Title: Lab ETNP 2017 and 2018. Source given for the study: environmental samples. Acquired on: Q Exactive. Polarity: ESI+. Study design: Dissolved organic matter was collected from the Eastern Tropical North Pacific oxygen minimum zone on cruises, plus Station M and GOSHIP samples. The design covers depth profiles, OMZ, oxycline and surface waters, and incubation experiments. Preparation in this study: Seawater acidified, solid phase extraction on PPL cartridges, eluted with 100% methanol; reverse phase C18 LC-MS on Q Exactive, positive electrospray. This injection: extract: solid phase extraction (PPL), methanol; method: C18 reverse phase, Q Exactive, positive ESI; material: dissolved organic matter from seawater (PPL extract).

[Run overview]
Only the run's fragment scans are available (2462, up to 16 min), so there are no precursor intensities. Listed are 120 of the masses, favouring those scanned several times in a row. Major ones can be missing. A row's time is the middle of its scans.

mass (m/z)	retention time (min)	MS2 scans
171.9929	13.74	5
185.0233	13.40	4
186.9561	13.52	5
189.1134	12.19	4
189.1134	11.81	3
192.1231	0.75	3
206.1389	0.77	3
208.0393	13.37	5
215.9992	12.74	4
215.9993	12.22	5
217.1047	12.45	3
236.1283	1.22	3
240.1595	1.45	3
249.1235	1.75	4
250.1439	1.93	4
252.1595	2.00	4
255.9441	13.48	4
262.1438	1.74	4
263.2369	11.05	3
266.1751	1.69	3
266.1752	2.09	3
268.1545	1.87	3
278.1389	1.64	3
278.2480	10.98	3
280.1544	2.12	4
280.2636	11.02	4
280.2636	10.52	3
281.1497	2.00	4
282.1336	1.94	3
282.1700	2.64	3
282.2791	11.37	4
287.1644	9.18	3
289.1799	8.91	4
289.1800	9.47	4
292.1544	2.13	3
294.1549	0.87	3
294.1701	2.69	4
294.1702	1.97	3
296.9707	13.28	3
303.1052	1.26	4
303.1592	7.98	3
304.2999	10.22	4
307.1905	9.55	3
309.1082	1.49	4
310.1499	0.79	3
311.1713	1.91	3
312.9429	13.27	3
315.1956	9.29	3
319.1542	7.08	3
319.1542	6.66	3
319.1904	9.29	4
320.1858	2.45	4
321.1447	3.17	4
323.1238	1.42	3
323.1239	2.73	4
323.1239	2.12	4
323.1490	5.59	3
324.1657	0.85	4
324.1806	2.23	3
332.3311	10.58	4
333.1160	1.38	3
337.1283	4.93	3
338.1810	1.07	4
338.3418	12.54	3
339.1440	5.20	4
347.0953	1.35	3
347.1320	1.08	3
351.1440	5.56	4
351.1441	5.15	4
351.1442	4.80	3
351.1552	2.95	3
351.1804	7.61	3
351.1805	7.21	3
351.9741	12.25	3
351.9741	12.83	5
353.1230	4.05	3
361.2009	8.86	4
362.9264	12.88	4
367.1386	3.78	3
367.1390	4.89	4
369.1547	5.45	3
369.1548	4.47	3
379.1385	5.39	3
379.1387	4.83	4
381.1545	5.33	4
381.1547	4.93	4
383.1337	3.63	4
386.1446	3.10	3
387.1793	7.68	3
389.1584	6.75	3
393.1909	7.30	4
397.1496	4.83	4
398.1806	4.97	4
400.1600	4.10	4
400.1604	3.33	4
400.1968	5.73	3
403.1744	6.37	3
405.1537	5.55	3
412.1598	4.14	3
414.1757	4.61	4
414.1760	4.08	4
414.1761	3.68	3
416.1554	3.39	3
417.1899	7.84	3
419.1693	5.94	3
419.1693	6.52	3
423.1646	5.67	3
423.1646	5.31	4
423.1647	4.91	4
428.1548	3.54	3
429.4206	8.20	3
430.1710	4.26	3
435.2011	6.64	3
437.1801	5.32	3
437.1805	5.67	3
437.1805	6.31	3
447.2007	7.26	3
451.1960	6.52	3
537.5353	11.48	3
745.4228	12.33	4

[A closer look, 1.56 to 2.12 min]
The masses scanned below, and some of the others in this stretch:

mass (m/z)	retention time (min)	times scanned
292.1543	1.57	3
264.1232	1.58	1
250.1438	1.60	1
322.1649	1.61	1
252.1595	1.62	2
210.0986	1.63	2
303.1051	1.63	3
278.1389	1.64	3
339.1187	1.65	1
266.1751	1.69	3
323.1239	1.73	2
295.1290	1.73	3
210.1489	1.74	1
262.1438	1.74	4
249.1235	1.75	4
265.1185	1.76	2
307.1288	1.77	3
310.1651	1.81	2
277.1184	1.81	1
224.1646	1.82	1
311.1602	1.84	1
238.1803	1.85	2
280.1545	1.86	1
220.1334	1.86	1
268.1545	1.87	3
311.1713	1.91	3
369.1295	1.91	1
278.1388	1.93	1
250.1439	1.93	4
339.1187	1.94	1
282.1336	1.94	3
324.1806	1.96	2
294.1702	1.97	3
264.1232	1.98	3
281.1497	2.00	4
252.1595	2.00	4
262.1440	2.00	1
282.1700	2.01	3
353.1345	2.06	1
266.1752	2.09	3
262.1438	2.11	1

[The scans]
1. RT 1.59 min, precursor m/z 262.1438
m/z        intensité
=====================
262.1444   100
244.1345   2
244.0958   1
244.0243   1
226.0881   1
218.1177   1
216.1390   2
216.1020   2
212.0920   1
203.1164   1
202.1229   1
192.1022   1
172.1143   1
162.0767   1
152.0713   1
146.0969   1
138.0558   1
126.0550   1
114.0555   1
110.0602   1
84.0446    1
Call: C15H20NO3+; most likely C15H19NO3 as [M+H]+. No structure assigned.
Peak formulas, by exact mass:
  262.1444: C15H20NO3+ (precursor)
  218.1177: C13H16NO2+ (C2H4O lost)
  216.1390: C14H18NO+ (CH2O2 lost)
  216.1020: C13H14NO2+ (C2H6O lost)
  202.1229: C13H16NO+ (C2H4O2 lost)
  192.1022: C11H14NO2+ (C4H6O lost)
  152.0713: C8H10NO2+
  146.0969: C10H12N+
  138.0558: C7H8NO2+
  126.0550: C6H8NO2+
  114.0555: C5H8NO2+
  110.0602: C6H8NO+
  84.0446: C4H6NO+

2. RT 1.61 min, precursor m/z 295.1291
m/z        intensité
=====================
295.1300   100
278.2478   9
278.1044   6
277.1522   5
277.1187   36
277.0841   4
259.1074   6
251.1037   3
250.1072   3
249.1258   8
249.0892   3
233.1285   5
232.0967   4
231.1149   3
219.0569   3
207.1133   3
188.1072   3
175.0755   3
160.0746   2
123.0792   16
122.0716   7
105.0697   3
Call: C14H19N2O5+; most likely C14H18N2O5 as [M+H]+. No structure assigned.

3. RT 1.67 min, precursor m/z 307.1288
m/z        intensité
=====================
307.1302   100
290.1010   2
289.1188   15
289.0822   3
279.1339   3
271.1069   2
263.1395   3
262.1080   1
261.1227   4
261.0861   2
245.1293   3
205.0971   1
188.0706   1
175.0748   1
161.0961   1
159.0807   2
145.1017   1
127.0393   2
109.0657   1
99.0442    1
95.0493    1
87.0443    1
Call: Ion formula C15H19N2O5+; adduct and structure open.
Peak formulas, by exact mass:
  307.1302: C15H19N2O5+ (precursor)
  289.1188: C15H17N2O4+ (H2O lost)
  279.1339: C14H19N2O4+ (CO lost)
  271.1069: C15H15N2O3+ (2 H2O lost)
  263.1395: C14H19N2O3+ (CO2 lost)
  262.1080: C14H16NO4+ (CH3NO lost)
  261.1227: C14H17N2O3+ (CH2O2 lost)
  245.1293: C14H17N2O2+ (CH2O3 lost)
  205.0971: C11H13N2O2+
  188.0706: C11H10NO2+
  175.0748: C11H11O2+
  161.0961: C11H13O+
  159.0807: C11H11O+
  145.1017: C11H13+
  127.0393: C6H7O3+
  109.0657: C7H9O+
  99.0442: C5H7O2+
  95.0493: C6H7O+
  87.0443: C4H7O2+

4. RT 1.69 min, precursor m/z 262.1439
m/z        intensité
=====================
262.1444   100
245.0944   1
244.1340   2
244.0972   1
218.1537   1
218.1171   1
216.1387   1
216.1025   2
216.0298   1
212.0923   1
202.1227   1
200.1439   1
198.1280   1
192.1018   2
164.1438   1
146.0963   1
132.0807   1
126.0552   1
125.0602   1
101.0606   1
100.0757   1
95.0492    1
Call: Best ion formula, uncertain: C15H20NO3+.
Peak formulas, by exact mass:
  262.1444: C15H20NO3+ (precursor)
  244.1340: C15H18NO2+ (H2O lost)
  218.1537: C14H20NO+ (CO2 lost)
  218.1171: C13H16NO2+ (C2H4O lost)
  216.1387: C14H18NO+ (CH2O2 lost)
  216.1025: C13H14NO2+ (C2H6O lost)
  202.1227: C13H16NO+ (C2H4O2 lost)
  200.1439: C14H18N+ (CH2O3 lost)
  198.1280: C14H16N+ (CH2O2 + H2O lost)
  192.1018: C11H14NO2+ (C4H6O lost)
  164.1438: C11H18N+ (C4H2O3 lost)
  146.0963: C10H12N+
  132.0807: C9H10N+
  126.0552: C6H8NO2+
  125.0602: C7H9O2+
  101.0606: C5H9O2+
  100.0757: C5H10NO+
  95.0492: C6H7O+

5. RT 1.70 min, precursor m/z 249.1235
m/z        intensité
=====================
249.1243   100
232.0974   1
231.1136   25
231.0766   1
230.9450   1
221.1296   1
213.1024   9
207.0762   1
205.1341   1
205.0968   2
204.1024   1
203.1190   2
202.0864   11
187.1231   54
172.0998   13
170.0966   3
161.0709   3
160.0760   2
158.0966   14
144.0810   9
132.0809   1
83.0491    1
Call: Ion formula C13H17N2O3+; adduct and structure open.
Peak formulas, by exact mass:
  249.1243: C13H17N2O3+ (precursor)
  231.1136: C13H15N2O2+ (H2O lost)
  213.1024: C13H13N2O+ (2 H2O lost)
  202.0864: C12H12NO2+ (CH5NO lost)
  187.1231: C12H15N2+ (CH2O3 lost)
  172.0998: C11H12N2+•
  170.0966: C12H12N+ (CH5NO3 lost)
  161.0709: C9H9N2O+ (C4H8O2 lost)
  160.0760: C10H10NO+ (C3H7NO2 lost)
  158.0966: C11H12N+ (C2H5NO3 lost)
  144.0810: C10H10N+

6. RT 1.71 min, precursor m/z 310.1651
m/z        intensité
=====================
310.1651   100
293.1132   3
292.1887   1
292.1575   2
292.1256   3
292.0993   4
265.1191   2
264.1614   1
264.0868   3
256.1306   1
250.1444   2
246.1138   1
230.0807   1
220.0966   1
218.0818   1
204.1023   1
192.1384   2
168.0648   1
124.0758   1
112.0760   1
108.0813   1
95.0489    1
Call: Best ion formula, uncertain: C16H24NO5+. A better scan would help confirm this.

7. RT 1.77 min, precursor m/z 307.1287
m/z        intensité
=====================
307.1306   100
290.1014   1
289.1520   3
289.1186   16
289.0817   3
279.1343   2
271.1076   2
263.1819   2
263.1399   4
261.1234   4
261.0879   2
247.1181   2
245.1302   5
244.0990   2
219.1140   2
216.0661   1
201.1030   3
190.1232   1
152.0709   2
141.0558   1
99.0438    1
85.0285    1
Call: Ion formula C15H19N2O5+; adduct and structure open.
Peak formulas, by exact mass:
  307.1306: C15H19N2O5+ (precursor)
  289.1186: C15H17N2O4+ (H2O lost)
  279.1343: C14H19N2O4+ (CO lost)
  271.1076: C15H15N2O3+ (2 H2O lost)
  263.1399: C14H19N2O3+ (CO2 lost)
  261.1234: C14H17N2O3+ (CH2O2 lost)
  261.0879: C13H13N2O4+ (C2H6O lost)
  219.1140: C12H15N2O2+ (C3H4O3 lost)
  216.0661: C12H10NO3+ (C3H9NO2 lost)
  201.1030: C12H13N2O+
  190.1232: C12H16NO+
  152.0709: C8H10NO2+
  99.0438: C5H7O2+
  85.0285: C4H5O2+

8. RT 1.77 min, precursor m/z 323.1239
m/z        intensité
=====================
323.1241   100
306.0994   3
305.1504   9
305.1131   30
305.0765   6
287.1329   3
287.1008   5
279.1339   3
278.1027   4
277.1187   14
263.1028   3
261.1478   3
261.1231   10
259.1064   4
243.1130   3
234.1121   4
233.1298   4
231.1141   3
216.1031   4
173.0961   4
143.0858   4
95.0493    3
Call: Ion formula C15H19N2O6+; adduct and structure open.
Peak formulas, by exact mass:
  323.1241: C15H19N2O6+ (precursor)
  305.1131: C15H17N2O5+ (H2O lost)
  279.1339: C14H19N2O4+ (CO2 lost)
  278.1027: C14H16NO5+ (CH3NO lost)
  277.1187: C14H17N2O4+ (CH2O2 lost)
  263.1028: C13H15N2O4+ (C2H4O2 lost)
  261.1231: C14H17N2O3+ (CH2O3 lost)
  243.1130: C14H15N2O2+ (CH4O4 lost)
  234.1121: C13H16NO3+ (C2H3NO3 lost)
  173.0961: C12H13O+
  143.0858: C11H11+
  95.0493: C6H7O+

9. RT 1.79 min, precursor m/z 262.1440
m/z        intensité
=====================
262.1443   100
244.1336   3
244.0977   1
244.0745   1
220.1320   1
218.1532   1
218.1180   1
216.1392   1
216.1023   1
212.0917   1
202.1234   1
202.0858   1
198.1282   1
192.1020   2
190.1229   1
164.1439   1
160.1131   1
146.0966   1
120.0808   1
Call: Ion formula C15H20NO3+; adduct and structure open.
Peak formulas, by exact mass:
  262.1443: C15H20NO3+ (precursor)
  244.1336: C15H18NO2+ (H2O lost)
  218.1532: C14H20NO+ (CO2 lost)
  218.1180: C13H16NO2+ (C2H4O lost)
  216.1392: C14H18NO+ (CH2O2 lost)
  216.1023: C13H14NO2+ (C2H6O lost)
  202.1234: C13H16NO+ (C2H4O2 lost)
  202.0858: C12H12NO2+ (C3H8O lost)
  198.1282: C14H16N+ (CH2O2 + H2O lost)
  192.1020: C11H14NO2+ (C4H6O lost)
  190.1229: C12H16NO+ (C3H4O2 lost)
  164.1439: C11H18N+ (C4H2O3 lost)
  160.1131: C11H14N+
  146.0966: C10H12N+
  120.0808: C8H10N+
Chance of each structure for C15H19NO3 [M+H]+:
  O=C1C=C2C(CCN3C(=O)CC4CCCCC243)CO1 (0.48)
  CC1=C2CC34OC3(C)CC3NC34C(C)CC2OC1=O (0.06)
  O=C1C=C2CCN3C(=O)CC4CCCCC43C2CO1 (0.04)
  not listed (0.42)

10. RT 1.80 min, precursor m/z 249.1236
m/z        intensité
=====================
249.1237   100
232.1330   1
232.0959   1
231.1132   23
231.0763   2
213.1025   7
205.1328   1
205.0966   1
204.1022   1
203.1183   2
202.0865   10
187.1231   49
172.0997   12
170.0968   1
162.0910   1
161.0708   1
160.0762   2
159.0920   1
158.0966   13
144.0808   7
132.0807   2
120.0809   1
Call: C13H17N2O3+; most likely C13H16N2O3 as [M+H]+. No structure assigned.
Peak formulas, by exact mass:
  249.1237: C13H17N2O3+ (precursor)
  231.1132: C13H15N2O2+ (H2O lost)
  213.1025: C13H13N2O+ (2 H2O lost)
  202.0865: C12H12NO2+ (CH5NO lost)
  187.1231: C12H15N2+ (CH2O3 lost)
  172.0997: C11H12N2+•
  160.0762: C10H10NO+ (C3H7NO2 lost)
  158.0966: C11H12N+ (C2H5NO3 lost)
  144.0808: C10H10N+

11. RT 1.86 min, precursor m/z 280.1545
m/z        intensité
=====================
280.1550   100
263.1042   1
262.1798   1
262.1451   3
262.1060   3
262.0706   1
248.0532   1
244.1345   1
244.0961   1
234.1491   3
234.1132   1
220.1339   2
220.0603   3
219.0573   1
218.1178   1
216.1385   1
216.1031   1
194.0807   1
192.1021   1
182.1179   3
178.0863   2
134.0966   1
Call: Ion formula C15H22NO4+; adduct and structure open.
Peak formulas, by exact mass:
  280.1550: C15H22NO4+ (precursor)
  234.1491: C14H20NO2+ (CH2O2 lost)
  234.1132: C13H16NO3+ (C2H6O lost)
  220.1339: C13H18NO2+ (C2H4O2 lost)
  218.1178: C13H16NO2+ (C2H6O2 lost)
  216.1385: C14H18NO+ (CH2O2 + H2O lost)
  194.0807: C10H12NO3+ (C5H10O lost)
  192.1021: C11H14NO2+ (C4H8O2 lost)
  182.1179: C10H16NO2+ (C5H6O2 lost)
  178.0863: C10H12NO2+
  134.0966: C9H12N+

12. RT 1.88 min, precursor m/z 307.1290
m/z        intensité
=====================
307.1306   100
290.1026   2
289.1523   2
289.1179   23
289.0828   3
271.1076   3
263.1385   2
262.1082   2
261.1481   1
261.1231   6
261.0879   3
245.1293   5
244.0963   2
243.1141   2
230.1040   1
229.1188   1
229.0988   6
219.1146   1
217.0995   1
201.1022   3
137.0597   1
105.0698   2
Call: Ion formula C15H19N2O5+; adduct and structure open.
Peak formulas, by exact mass:
  307.1306: C15H19N2O5+ (precursor)
  290.1026: C15H16NO5+ (NH3 lost)
  289.1179: C15H17N2O4+ (H2O lost)
  271.1076: C15H15N2O3+ (2 H2O lost)
  263.1385: C14H19N2O3+ (CO2 lost)
  262.1082: C14H16NO4+ (CH3NO lost)
  261.1231: C14H17N2O3+ (CH2O2 lost)
  261.0879: C13H13N2O4+ (C2H6O lost)
  245.1293: C14H17N2O2+ (CH2O3 lost)
  244.0963: C14H14NO3+ (CH5NO2 lost)
  201.1022: C12H13N2O+
  137.0597: C8H9O2+
  105.0698: C8H9+

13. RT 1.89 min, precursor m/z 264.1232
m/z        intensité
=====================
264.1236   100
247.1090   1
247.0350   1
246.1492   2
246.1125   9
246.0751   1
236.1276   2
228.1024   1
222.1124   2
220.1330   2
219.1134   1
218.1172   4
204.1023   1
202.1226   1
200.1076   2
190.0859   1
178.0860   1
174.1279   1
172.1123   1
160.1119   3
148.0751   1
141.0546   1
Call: Ion formula C14H18NO4+; adduct and structure open.
Peak formulas, by exact mass:
  264.1236: C14H18NO4+ (precursor)
  246.1125: C14H16NO3+ (H2O lost)
  236.1276: C13H18NO3+ (CO lost)
  228.1024: C14H14NO2+ (2 H2O lost)
  222.1124: C12H16NO3+ (C2H2O lost)
  220.1330: C13H18NO2+ (CO2 lost)
  218.1172: C13H16NO2+ (CH2O2 lost)
  204.1023: C12H14NO2+ (C2H4O2 lost)
  202.1226: C13H16NO+ (CH2O3 lost)
  200.1076: C13H14NO+ (CH2O2 + H2O lost)
  190.0859: C11H12NO2+ (C3H6O2 lost)
  178.0860: C10H12NO2+ (C4H6O2 lost)
  174.1279: C12H16N+ (C2H2O4 lost)
  172.1123: C12H14N+ (C2H4O4 lost)
  160.1119: C11H14N+
  148.0751: C9H10NO+
  141.0546: C7H9O3+

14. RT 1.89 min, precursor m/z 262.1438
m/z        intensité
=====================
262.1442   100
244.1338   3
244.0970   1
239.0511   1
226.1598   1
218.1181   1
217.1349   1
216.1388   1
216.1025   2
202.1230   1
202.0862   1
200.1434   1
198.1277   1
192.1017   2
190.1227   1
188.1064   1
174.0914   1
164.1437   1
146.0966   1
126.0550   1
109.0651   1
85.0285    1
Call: Ion formula C15H20NO3+; adduct and structure open.
Peak formulas, by exact mass:
  262.1442: C15H20NO3+ (precursor)
  244.1338: C15H18NO2+ (H2O lost)
  218.1181: C13H16NO2+ (C2H4O lost)
  216.1388: C14H18NO+ (CH2O2 lost)
  216.1025: C13H14NO2+ (C2H6O lost)
  202.1230: C13H16NO+ (C2H4O2 lost)
  202.0862: C12H12NO2+ (C3H8O lost)
  200.1434: C14H18N+ (CH2O3 lost)
  198.1277: C14H16N+ (CH2O2 + H2O lost)
  192.1017: C11H14NO2+ (C4H6O lost)
  190.1227: C12H16NO+ (C3H4O2 lost)
  188.1064: C12H14NO+ (C3H6O2 lost)
  174.0914: C11H12NO+ (C4H8O2 lost)
  164.1437: C11H18N+ (C4H2O3 lost)
  146.0966: C10H12N+
  126.0550: C6H8NO2+
  109.0651: C7H9O+
  85.0285: C4H5O2+

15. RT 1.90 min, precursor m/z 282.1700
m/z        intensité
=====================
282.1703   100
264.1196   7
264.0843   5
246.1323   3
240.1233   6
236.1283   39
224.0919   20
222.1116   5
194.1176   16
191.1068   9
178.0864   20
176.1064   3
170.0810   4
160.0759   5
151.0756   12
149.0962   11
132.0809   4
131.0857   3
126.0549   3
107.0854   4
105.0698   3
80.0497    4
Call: Ion formula C15H24NO4+; adduct and structure open.
Peak formulas, by exact mass:
  282.1703: C15H24NO4+ (precursor)
  240.1233: C12H18NO4+ (C3H6 lost)
  236.1283: C13H18NO3+ (C2H6O lost)
  224.0919: C11H14NO4+ (C4H10 lost)
  194.1176: C11H16NO2+ (C4H8O2 lost)
  191.1068: C12H15O2+ (C3H9NO2 lost)
  178.0864: C10H12NO2+
  176.1064: C11H14NO+
  170.0810: C8H12NO3+
  151.0756: C9H11O2+
  149.0962: C10H13O+
  132.0809: C9H10N+
  131.0857: C10H11+
  126.0549: C6H8NO2+
  107.0854: C8H11+
  105.0698: C8H9+
  80.0497: C5H6N+

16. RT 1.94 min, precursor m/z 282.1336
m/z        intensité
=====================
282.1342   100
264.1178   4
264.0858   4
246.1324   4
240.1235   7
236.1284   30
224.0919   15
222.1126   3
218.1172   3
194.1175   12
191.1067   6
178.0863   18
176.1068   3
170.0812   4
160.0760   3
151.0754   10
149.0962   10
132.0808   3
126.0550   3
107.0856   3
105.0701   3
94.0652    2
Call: C14H20NO5+; most likely C14H19NO5 as [M+H]+. No structure assigned.
Peak formulas, by exact mass:
  282.1342: C14H20NO5+ (precursor)
  240.1235: C12H18NO4+ (C2H2O lost)
  236.1284: C13H18NO3+ (CH2O2 lost)
  224.0919: C11H14NO4+ (C3H6O lost)
  222.1126: C12H16NO3+ (C2H4O2 lost)
  218.1172: C13H16NO2+ (CH2O2 + H2O lost)
  194.1175: C11H16NO2+ (C3H4O3 lost)
  191.1067: C12H15O2+ (C2H5NO3 lost)
  178.0863: C10H12NO2+
  176.1068: C11H14NO+
  170.0812: C8H12NO3+
  160.0760: C10H10NO+
  151.0754: C9H11O2+
  149.0962: C10H13O+
  132.0808: C9H10N+
  126.0550: C6H8NO2+
  107.0856: C8H11+
  105.0701: C8H9+
  94.0652: C6H8N+
Chance of each structure for C14H19NO5 [M+H]+:
  CC(=O)C=CC=C(C)C1CNC(C(=O)O)C1CC(=O)O (in silico) (0.22)
  not listed (0.78)

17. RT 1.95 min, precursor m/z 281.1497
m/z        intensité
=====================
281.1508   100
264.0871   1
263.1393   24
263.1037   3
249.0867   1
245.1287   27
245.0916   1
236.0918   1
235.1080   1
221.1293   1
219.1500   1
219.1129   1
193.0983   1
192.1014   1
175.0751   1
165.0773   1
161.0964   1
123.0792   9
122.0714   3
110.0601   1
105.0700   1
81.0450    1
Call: Ion formula C14H21N2O4+; adduct and structure open.
Peak formulas, by exact mass:
  281.1508: C14H21N2O4+ (precursor)
  263.1393: C14H19N2O3+ (H2O lost)
  245.1287: C14H17N2O2+ (2 H2O lost)
  235.1080: C12H15N2O3+ (C2H6O lost)
  219.1500: C13H19N2O+ (CH2O3 lost)

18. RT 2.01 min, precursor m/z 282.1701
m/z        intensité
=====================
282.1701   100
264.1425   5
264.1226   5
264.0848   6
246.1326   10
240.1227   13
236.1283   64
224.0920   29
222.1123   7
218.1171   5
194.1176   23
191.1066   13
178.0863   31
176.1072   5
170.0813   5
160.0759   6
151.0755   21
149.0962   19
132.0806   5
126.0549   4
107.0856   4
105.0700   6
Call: Ion formula C15H24NO4+; adduct and structure open.
Peak formulas, by exact mass:
  282.1701: C15H24NO4+ (precursor)
  240.1227: C12H18NO4+ (C3H6 lost)
  236.1283: C13H18NO3+ (C2H6O lost)
  224.0920: C11H14NO4+ (C4H10 lost)
  222.1123: C12H16NO3+ (C3H8O lost)
  218.1171: C13H16NO2+
  194.1176: C11H16NO2+ (C4H8O2 lost)
  191.1066: C12H15O2+ (C3H9NO2 lost)
  178.0863: C10H12NO2+
  176.1072: C11H14NO+
  170.0813: C8H12NO3+
  151.0755: C9H11O2+
  149.0962: C10H13O+
  132.0806: C9H10N+
  126.0549: C6H8NO2+
  107.0856: C8H11+
  105.0700: C8H9+

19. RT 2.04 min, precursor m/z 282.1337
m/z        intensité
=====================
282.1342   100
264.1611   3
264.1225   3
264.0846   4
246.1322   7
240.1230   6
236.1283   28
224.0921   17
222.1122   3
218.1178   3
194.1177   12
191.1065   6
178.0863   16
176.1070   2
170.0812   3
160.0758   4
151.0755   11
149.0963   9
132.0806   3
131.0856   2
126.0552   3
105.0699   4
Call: C14H20NO5+; most likely C14H19NO5 as [M+H]+. No structure assigned. Likely class: Carboxylic acids and derivatives.
Peak formulas, by exact mass:
  282.1342: C14H20NO5+ (precursor)
  264.1225: C14H18NO4+ (H2O lost)
  240.1230: C12H18NO4+ (C2H2O lost)
  236.1283: C13H18NO3+ (CH2O2 lost)
  224.0921: C11H14NO4+ (C3H6O lost)
  222.1122: C12H16NO3+ (C2H4O2 lost)
  218.1178: C13H16NO2+ (CH2O2 + H2O lost)
  194.1177: C11H16NO2+ (C3H4O3 lost)
  191.1065: C12H15O2+ (C2H5NO3 lost)
  178.0863: C10H12NO2+
  176.1070: C11H14NO+
  170.0812: C8H12NO3+
  160.0758: C10H10NO+
  151.0755: C9H11O2+
  149.0963: C10H13O+
  132.0806: C9H10N+
  131.0856: C10H11+
  126.0552: C6H8NO2+
  105.0699: C8H9+
Chance of each structure for C14H19NO5 [M+H]+:
  CC(=O)C=CC=C(C)C1CNC(C(=O)O)C1CC(=O)O (in silico) (0.22)
  not listed (0.78)

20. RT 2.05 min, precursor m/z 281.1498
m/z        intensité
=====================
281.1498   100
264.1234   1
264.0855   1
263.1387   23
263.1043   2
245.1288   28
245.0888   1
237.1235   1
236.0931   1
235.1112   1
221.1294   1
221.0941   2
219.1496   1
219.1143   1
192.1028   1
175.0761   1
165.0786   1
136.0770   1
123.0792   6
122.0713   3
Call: Ion formula C14H21N2O4+; adduct and structure open.
Peak formulas, by exact mass:
  281.1498: C14H21N2O4+ (precursor)
  264.1234: C14H18NO4+ (NH3 lost)
  263.1387: C14H19N2O3+ (H2O lost)
  245.1288: C14H17N2O2+ (2 H2O lost)

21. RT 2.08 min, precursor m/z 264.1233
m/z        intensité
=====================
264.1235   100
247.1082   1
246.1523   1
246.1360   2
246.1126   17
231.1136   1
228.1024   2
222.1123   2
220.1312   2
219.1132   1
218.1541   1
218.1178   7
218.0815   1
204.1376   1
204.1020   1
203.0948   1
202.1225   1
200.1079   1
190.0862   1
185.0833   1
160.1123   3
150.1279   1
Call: Ion formula C14H18NO4+; adduct and structure open.
Peak formulas, by exact mass:
  264.1235: C14H18NO4+ (precursor)
  246.1126: C14H16NO3+ (H2O lost)
  228.1024: C14H14NO2+ (2 H2O lost)
  222.1123: C12H16NO3+ (C2H2O lost)
  218.1178: C13H16NO2+ (CH2O2 lost)
  218.0815: C12H12NO3+ (C2H6O lost)
  204.1020: C12H14NO2+ (C2H4O2 lost)
  202.1225: C13H16NO+ (CH2O3 lost)
  200.1079: C13H14NO+ (CH2O2 + H2O lost)
  190.0862: C11H12NO2+ (C3H6O2 lost)
  160.1123: C11H14N+
  150.1279: C10H16N+

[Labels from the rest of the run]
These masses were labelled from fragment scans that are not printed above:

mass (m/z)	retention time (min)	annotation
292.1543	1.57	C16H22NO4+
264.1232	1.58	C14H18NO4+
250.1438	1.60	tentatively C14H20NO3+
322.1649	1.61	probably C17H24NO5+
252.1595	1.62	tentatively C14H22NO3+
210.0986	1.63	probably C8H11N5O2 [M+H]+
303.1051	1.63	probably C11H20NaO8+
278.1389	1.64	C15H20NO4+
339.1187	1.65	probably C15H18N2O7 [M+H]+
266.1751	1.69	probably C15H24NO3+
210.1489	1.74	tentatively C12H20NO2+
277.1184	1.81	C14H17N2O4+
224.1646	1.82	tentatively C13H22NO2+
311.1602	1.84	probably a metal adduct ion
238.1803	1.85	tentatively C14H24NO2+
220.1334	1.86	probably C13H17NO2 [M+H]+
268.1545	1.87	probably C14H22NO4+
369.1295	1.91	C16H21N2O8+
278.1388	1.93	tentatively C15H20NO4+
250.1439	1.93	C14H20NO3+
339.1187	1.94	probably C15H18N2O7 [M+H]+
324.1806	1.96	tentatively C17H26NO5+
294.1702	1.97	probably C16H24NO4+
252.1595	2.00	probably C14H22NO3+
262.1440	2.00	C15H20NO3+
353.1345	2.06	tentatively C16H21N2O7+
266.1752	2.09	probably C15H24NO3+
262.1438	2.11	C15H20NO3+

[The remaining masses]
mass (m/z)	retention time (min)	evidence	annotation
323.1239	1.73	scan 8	C15H19N2O6+
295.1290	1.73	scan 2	probably C14H18N2O5 [M+H]+
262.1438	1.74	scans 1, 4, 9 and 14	probably C15H19NO3 [M+H]+
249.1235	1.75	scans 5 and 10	probably C13H16N2O3 [M+H]+
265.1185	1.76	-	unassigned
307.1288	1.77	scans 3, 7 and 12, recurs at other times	C15H19N2O5+ (perhaps background, or a peak's tail)
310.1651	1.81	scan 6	tentatively C16H24NO5+
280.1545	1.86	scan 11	C15H22NO4+
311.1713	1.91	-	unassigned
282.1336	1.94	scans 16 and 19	probably C14H19NO5 [M+H]+
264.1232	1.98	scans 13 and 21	C14H18NO4+
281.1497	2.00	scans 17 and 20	C14H21N2O4+
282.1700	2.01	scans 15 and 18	C15H24NO4+